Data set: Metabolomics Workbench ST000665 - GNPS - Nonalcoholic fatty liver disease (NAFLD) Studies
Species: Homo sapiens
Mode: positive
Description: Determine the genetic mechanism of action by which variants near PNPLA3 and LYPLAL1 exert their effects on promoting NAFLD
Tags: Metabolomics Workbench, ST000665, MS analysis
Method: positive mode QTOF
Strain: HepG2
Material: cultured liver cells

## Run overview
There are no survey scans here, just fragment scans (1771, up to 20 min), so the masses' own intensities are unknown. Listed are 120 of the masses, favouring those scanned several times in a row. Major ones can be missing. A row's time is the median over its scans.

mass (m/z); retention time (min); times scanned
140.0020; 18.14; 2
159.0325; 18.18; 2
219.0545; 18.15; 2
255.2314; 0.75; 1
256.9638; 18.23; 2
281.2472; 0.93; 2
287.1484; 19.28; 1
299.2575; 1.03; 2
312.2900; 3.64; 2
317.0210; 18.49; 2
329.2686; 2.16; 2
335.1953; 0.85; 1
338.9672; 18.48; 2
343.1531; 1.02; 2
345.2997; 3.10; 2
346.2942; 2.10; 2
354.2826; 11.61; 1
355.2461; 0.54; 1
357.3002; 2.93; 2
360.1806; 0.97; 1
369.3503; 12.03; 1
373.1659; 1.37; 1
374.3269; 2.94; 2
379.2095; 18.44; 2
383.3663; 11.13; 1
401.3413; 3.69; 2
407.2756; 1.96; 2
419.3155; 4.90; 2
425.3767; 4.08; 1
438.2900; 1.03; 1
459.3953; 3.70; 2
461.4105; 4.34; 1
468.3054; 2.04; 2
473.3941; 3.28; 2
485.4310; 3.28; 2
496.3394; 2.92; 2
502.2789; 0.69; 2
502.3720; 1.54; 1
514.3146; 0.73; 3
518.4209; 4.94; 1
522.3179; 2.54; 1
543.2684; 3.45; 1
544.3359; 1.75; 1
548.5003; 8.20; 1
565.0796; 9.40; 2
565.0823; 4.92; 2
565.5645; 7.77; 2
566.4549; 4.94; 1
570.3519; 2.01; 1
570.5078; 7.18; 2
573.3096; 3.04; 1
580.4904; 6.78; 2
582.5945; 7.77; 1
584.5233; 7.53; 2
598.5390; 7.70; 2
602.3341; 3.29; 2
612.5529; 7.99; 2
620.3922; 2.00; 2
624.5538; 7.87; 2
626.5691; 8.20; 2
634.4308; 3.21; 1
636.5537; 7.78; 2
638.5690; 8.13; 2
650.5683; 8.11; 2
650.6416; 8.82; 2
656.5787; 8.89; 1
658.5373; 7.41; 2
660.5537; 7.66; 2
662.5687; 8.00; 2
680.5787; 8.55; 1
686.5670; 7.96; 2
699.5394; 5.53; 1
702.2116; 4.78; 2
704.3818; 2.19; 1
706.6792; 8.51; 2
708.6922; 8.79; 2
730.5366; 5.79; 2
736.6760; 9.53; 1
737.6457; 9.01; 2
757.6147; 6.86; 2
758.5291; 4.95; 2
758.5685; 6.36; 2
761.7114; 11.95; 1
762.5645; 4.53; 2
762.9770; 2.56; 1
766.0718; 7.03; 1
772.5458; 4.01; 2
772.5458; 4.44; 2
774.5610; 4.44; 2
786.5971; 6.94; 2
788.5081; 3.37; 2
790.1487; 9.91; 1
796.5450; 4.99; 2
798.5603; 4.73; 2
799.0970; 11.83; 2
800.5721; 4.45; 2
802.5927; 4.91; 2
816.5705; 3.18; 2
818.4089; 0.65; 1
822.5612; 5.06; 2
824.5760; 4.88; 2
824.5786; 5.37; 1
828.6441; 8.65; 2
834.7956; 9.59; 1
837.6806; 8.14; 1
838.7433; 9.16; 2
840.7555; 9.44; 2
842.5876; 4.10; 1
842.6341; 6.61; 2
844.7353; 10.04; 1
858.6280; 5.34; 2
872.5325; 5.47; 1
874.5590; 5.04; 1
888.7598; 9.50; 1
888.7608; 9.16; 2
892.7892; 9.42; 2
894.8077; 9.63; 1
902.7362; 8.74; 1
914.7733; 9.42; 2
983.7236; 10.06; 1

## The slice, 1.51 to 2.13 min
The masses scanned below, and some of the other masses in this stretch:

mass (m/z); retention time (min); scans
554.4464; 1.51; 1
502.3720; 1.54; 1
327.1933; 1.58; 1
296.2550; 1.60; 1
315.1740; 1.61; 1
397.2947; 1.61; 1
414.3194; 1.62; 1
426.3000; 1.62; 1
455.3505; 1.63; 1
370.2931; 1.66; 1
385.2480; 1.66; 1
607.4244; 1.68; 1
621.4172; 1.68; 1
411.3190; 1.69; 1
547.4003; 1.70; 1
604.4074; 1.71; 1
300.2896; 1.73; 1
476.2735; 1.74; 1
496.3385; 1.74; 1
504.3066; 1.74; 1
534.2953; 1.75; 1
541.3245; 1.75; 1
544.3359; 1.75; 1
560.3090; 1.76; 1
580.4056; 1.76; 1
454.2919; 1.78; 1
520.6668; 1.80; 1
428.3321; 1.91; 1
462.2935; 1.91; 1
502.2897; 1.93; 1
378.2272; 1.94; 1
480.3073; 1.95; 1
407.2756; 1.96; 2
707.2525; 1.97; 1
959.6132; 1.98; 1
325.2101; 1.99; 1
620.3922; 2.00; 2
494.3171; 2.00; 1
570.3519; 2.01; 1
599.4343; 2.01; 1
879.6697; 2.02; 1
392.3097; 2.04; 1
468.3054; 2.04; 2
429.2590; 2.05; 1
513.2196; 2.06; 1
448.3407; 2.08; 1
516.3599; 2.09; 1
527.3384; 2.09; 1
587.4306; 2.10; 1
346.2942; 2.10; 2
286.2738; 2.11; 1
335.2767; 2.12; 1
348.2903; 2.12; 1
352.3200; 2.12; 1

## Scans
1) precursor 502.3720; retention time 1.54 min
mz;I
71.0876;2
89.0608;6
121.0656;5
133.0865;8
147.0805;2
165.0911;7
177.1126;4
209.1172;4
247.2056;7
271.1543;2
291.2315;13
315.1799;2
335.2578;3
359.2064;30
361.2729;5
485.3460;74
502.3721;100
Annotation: Likely formula C27H48O7 ([M+NH4]+, ion C27H52NO7+). Class: Benzene and substituted derivatives.
Ranked candidates for C27H48O7 [M+NH4]+: CCCCCCC(C)(C)c1ccc(OCCOCCOCCOCCOCCOCCO)cc1, p=13%; CCCCCCCCCc1ccc(OCCOCCOCCOCCOCCOCCO)cc1, p=12%; not listed, p=75%
Fragment ions: 121.0656 C8H9O+; 165.0911 C10H13O2+; 209.1172 C12H17O3+; 247.2056 C17H27O+; 359.2064 C18H31O7+; 485.3460 C27H49O7+ (loss of NH3); 502.3721 C27H52NO7+ precursor

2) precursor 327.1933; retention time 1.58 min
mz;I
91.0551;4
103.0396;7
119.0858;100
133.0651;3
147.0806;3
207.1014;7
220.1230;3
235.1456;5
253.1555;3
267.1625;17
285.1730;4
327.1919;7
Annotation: Best ion formula, uncertain: C21H27O3+.
Fragment ions: 103.0396 C4H7O3+; 119.0858 C9H11+; 207.1014 C12H15O3+

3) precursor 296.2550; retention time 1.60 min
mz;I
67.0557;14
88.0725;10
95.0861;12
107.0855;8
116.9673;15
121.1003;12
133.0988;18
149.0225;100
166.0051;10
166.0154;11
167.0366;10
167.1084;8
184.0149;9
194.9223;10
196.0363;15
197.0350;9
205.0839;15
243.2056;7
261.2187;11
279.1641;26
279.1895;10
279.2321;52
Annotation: Composition C18H34NO2+; not identified further. A better scan would help confirm this.

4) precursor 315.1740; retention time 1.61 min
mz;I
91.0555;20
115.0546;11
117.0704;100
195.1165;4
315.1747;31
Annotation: Best ion formula, uncertain: C23H23O+.
Fragment ions: 91.0555 C7H7+; 115.0546 C9H7+; 117.0704 C9H9+; 315.1747 C23H23O+ precursor

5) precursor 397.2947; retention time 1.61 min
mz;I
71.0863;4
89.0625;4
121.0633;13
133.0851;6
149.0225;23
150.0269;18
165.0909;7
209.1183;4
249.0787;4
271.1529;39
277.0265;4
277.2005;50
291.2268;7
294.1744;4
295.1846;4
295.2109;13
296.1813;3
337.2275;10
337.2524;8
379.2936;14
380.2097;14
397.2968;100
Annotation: Best ion formula, uncertain: C23H41O5+. This ion alone may not settle the call.
Fragment ions: 71.0863 C5H11+; 149.0225 C8H5O3+; 165.0909 C10H13O2+; 209.1183 C12H17O3+; 271.1529 C14H23O5+; 277.2005 C14H29O5+; 397.2968 C23H41O5+ precursor

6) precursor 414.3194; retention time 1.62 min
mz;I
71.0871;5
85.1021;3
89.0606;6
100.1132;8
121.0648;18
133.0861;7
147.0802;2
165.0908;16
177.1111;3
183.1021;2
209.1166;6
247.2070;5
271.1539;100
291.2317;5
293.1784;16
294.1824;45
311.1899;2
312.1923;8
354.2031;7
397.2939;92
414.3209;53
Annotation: Composition C23H44NO5+; not identified further.
Fragment ions: 121.0648 C8H9O+; 165.0908 C10H13O2+; 209.1166 C12H17O3+; 271.1539 C14H23O5+; 397.2939 C23H41O5+ (loss of NH3); 414.3209 C23H44NO5+ precursor

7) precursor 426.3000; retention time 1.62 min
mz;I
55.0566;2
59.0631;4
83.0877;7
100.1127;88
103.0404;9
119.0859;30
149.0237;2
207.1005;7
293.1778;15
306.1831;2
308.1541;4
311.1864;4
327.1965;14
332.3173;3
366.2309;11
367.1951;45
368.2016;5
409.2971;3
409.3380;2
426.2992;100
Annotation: Best ion formula, uncertain: C27H40NO3+.
Fragment ions: 100.1127 C6H14N+; 103.0404 C4H7O3+; 119.0859 C9H11+; 207.1005 C12H15O3+; 327.1965 C21H27O3+ (loss of C6H13N); 426.2992 C27H40NO3+ precursor

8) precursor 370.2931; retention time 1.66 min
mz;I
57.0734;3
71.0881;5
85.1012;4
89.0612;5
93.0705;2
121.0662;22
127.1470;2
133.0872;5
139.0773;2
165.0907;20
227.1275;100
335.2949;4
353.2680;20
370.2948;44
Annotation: Likely formula C21H36O4 ([M+NH4]+, ion C21H40NO4+).
Ranked candidates for C21H36O4 [M+NH4]+: CCCCCCC(C)(C)c1ccc(OCCOCCOCCO)cc1, p=43%; 2-[2-[2-(4-nonylphenoxy)ethoxy]ethoxy]ethanol, CCCCCCCCCc1ccc(OCCOCCOCCO)cc1, p=3%; not listed, p=54%
Fragment ions: 121.0662 C8H9O+; 165.0907 C10H13O2+; 227.1275 C12H19O4+; 353.2680 C21H37O4+ (loss of NH3); 370.2948 C21H40NO4+ precursor

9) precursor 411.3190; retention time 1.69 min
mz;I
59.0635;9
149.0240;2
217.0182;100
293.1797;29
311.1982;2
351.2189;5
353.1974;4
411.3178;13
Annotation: Composition C23H43N2O4+; not identified further. This ion alone may not settle the call. Much of the strong signal is not assigned to this ion.

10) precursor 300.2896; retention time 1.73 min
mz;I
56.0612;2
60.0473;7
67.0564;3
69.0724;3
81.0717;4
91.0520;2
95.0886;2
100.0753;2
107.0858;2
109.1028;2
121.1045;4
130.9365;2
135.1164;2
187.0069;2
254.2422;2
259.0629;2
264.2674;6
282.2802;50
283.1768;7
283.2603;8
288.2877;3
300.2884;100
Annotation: Likely formula C18H37NO2 ([M+H]+, ion C18H38NO2+).
Fragment ions: 100.0753 C5H10NO+; 135.1164 C10H15+; 264.2674 C18H34N+ (loss of 2 H2O); 282.2802 C18H36NO+ (loss of H2O); 300.2884 C18H38NO2+ precursor

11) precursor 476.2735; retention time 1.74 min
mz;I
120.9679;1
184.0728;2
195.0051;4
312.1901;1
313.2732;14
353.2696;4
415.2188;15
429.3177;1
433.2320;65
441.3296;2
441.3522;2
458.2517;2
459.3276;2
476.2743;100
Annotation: Lipid LPE 16:0 (C21H44NO7P, [M+Na]+), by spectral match.
Fragment ions: 120.9679 C2H2O4P+; 313.2732 C19H37O3+; 433.2320 C19H39NaO7P+ (loss of C2H5N); 476.2743 C21H44NNaO7P+ precursor

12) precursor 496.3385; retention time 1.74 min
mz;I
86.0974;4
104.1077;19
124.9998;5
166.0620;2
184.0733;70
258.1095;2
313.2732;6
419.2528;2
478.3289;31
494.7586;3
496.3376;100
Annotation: [M+H]+ of LPC 16:0, C24H50NO7P (rule-based lipid annotation).
Fragment ions: 86.0974 C5H12N+; 104.1077 C5H14NO+; 124.9998 C2H6O4P+; 184.0733 C5H15NO4P+; 313.2732 C19H37O3+; 478.3289 C24H49NO6P+ (loss of H2O); 496.3376 C24H51NO7P+ precursor

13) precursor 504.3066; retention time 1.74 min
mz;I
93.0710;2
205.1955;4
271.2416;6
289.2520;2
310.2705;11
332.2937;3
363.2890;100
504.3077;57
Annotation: lysophosphatidylethanolamine; LPE 20:3; C25H46NO7P; [M+H]+.
Fragment ions: 271.2416 C20H31+; 363.2890 C23H39O3+; 504.3077 C25H47NO7P+ precursor

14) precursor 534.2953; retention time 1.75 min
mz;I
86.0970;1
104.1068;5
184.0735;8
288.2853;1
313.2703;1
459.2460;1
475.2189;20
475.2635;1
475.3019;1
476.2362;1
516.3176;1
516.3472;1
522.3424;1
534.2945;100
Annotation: Appears at about the same time as scan 12, and the two masses fit one molecule, C24H50NO7P, as [M+H]+ there and [M+K]+ here. That would make the ion C24H50KNO7P+.

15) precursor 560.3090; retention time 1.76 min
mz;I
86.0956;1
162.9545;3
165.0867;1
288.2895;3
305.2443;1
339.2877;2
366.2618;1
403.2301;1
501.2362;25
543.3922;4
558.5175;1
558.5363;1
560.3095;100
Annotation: Likely the lipid LPC 18:1 (C26H52NO7P, [M+K]+).
Fragment ions: 288.2895 C17H38NO2+; 339.2877 C21H39O3+; 501.2362 C23H43KO7P+ (loss of C3H9N); 560.3095 C26H52KNO7P+ precursor

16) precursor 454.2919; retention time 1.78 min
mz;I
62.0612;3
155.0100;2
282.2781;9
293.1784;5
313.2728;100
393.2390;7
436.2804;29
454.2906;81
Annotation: Appears at about the same time as scan 11, and the two masses fit one molecule, C21H44NO7P, as [M+Na]+ there and [M+H]+ here. Lipid: LPE 16:0 (C21H44NO7P, [M+H]+).
Fragment ions: 282.2781 C18H36NO+; 313.2728 C19H37O3+; 393.2390 C19H38O6P+ (loss of C2H7NO); 436.2804 C21H43NO6P+ (loss of H2O); 454.2906 C21H45NO7P+ precursor

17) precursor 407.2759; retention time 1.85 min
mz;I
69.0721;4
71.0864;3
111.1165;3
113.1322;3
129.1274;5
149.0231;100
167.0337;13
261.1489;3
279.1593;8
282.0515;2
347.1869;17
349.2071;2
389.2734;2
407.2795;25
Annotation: Likely formula C24H38O5 ([M+H]+, ion C24H39O5+).
Fragment ions: 129.1274 C8H17O+; 149.0231 C8H5O3+; 167.0337 C8H7O4+; 279.1593 C16H23O4+; 407.2795 C24H39O5+ precursor

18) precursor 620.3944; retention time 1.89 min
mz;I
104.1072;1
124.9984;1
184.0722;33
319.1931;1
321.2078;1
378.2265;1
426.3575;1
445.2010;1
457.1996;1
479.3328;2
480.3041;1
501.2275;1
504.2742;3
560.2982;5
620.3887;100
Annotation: Best ion formula, uncertain: C31H59NO9P+.
Fragment ions: 104.1072 C5H14NO+; 184.0722 C5H15NO4P+; 479.3328 C28H48O4P+; 504.2742 C24H43NO8P+; 620.3887 C31H59NO9P+ precursor

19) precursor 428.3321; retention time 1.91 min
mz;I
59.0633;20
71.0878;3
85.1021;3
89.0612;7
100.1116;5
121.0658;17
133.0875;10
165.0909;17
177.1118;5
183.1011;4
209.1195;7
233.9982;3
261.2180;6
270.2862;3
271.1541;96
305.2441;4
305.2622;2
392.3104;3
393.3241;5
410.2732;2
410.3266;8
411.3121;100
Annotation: Likely formula C24H42O5 ([M+NH4]+, ion C24H46NO5+).
Fragment ions: 121.0658 C8H9O+; 165.0909 C10H13O2+; 183.1011 C10H15O3+; 271.1541 C14H23O5+; 410.3266 C24H44NO4+ (loss of H2O); 411.3121 C24H43O5+ (loss of NH3)

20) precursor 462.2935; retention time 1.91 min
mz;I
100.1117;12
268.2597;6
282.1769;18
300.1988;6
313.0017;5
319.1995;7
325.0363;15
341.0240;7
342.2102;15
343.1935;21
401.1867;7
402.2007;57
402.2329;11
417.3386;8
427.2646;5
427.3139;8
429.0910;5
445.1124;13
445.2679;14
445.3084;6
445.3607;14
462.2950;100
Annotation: Neutral losses: NH3 to 445.2679. Low-mass fragments fit 100.1117 C6H14N+.

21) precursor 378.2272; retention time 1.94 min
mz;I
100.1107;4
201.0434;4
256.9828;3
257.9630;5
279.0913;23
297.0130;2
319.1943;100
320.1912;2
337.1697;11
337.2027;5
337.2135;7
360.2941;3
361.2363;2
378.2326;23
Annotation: No annotation.

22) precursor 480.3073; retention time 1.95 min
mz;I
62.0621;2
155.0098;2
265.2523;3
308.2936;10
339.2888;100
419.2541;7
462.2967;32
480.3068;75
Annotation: [M+H]+ of LPE 18:1, C23H46NO7P (rule-based lipid annotation). The chain is known only by its carbons and double bonds.
Fragment ions: 308.2936 C20H38NO+; 339.2888 C21H39O3+; 419.2541 C21H40O6P+ (loss of C2H7NO); 462.2967 C23H45NO6P+ (loss of H2O); 480.3068 C23H47NO7P+ precursor

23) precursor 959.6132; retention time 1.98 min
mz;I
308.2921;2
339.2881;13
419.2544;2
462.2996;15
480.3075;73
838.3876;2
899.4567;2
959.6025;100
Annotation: Elutes with scan 22, and the two masses fit one molecule, C23H46NO7P, as [M+H]+ there and [2M+H]+ here. The ion is then C46H93N2O14P2+.
Fragment ions: 339.2881 C21H39O3+; 959.6025 C46H93N2O14P2+ precursor

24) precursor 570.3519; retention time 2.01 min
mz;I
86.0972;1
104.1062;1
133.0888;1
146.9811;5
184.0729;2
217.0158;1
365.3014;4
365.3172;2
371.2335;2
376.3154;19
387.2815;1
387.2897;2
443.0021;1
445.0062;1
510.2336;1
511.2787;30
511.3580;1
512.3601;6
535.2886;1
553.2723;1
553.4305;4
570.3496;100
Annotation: Tentatively the lipid LPC 20:2 (C28H54NO7P, [M+Na]+).
Fragment ions: 146.9811 C2H5NaO4P+; 365.3014 C21H42NaO3+; 511.2787 C25H45NaO7P+ (loss of C3H9N); 570.3496 C28H54NNaO7P+ precursor

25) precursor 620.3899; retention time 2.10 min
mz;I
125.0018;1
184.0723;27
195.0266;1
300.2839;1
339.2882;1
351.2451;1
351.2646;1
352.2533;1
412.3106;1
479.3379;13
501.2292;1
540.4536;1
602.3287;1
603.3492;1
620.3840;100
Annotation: Candidate ion formulas, none certain: C31H59NO9P+, score 0.23.

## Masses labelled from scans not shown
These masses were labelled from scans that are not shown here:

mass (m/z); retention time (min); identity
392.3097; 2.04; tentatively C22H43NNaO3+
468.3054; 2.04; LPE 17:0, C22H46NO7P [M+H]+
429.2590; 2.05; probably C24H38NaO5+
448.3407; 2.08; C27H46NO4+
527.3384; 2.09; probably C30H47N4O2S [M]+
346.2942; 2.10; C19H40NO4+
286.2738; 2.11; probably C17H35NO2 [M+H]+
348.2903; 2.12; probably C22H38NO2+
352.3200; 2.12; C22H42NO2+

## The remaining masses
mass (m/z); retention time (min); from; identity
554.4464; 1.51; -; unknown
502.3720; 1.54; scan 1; probably C27H48O7 [M+NH4]+, in a PEG-type series, so probably a contaminant
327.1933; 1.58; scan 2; tentatively C21H27O3+
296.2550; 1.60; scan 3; probably C18H34NO2+
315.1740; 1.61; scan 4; tentatively C23H23O+
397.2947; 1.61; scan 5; tentatively C23H41O5+
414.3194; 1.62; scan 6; C23H44NO5+, in a PEG-type series, so probably a contaminant
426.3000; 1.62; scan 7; tentatively C27H40NO3+
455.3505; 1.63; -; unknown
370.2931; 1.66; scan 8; probably C21H36O4 [M+NH4]+, in a PEG-type series, so probably a contaminant
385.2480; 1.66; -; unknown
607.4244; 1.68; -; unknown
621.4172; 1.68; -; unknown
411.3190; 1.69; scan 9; probably C23H43N2O4+ (the spectrum may be mixed)
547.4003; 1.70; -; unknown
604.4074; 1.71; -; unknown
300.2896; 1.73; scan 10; probably C18H37NO2 [M+H]+
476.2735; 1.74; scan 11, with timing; probably [M+Na]+ of the molecule that gives 454.2919 (LPE 16:0)
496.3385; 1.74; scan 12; LPC 16:0, C24H50NO7P [M+H]+
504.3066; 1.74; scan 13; LPE 20:3, C25H46NO7P [M+H]+
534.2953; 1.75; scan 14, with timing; probably [M+K]+ of the molecule that gives 496.3385 (LPC 16:0)
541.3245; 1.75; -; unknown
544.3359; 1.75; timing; probably [M+Na]+ of the molecule that gives 560.3090 (likely LPC 18:1)
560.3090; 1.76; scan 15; likely LPC 18:1, C26H52NO7P [M+K]+
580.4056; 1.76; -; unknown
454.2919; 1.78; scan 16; LPE 16:0, C21H44NO7P [M+H]+
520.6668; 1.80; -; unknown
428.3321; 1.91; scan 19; probably C24H42O5 [M+NH4]+
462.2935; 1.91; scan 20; unknown
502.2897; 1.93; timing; probably [M+Na]+ of the molecule that gives 480.3073 (LPE 18:1)
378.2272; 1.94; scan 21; unknown
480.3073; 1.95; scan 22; LPE 18:1, C23H46NO7P [M+H]+
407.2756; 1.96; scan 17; probably C24H38O5 [M+H]+
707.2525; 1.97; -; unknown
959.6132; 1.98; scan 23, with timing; probably [2M+H]+ of the molecule that gives 480.3073 (LPE 18:1)
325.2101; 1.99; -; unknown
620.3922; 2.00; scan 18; tentatively C31H59NO9P+
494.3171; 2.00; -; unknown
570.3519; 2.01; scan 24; tentatively LPC 20:2, C28H54NO7P [M+Na]+
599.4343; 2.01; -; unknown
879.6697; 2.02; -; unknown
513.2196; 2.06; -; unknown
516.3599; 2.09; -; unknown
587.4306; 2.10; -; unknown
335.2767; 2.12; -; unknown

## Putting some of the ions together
- At 1.74 min, 2 masses probably come from one molecule, LPC 16:0 (C24H50NO7P): 496.3385 [M+H]+ and 534.2953 [M+K]+.
- At 1.76 min, 2 masses probably come from one molecule, likely LPC 18:1 (C26H52NO7P): 560.3090 [M+K]+ and 544.3359 [M+Na]+.
- At 1.78 min, 2 masses probably come from one molecule, LPE 16:0 (C21H44NO7P): 454.2919 [M+H]+ and 476.2735 [M+Na]+.
- At 1.95 min, 3 masses probably come from one molecule, LPE 18:1 (C23H46NO7P): 480.3073 [M+H]+, 502.2897 [M+Na]+ and 959.6132 [2M+H]+.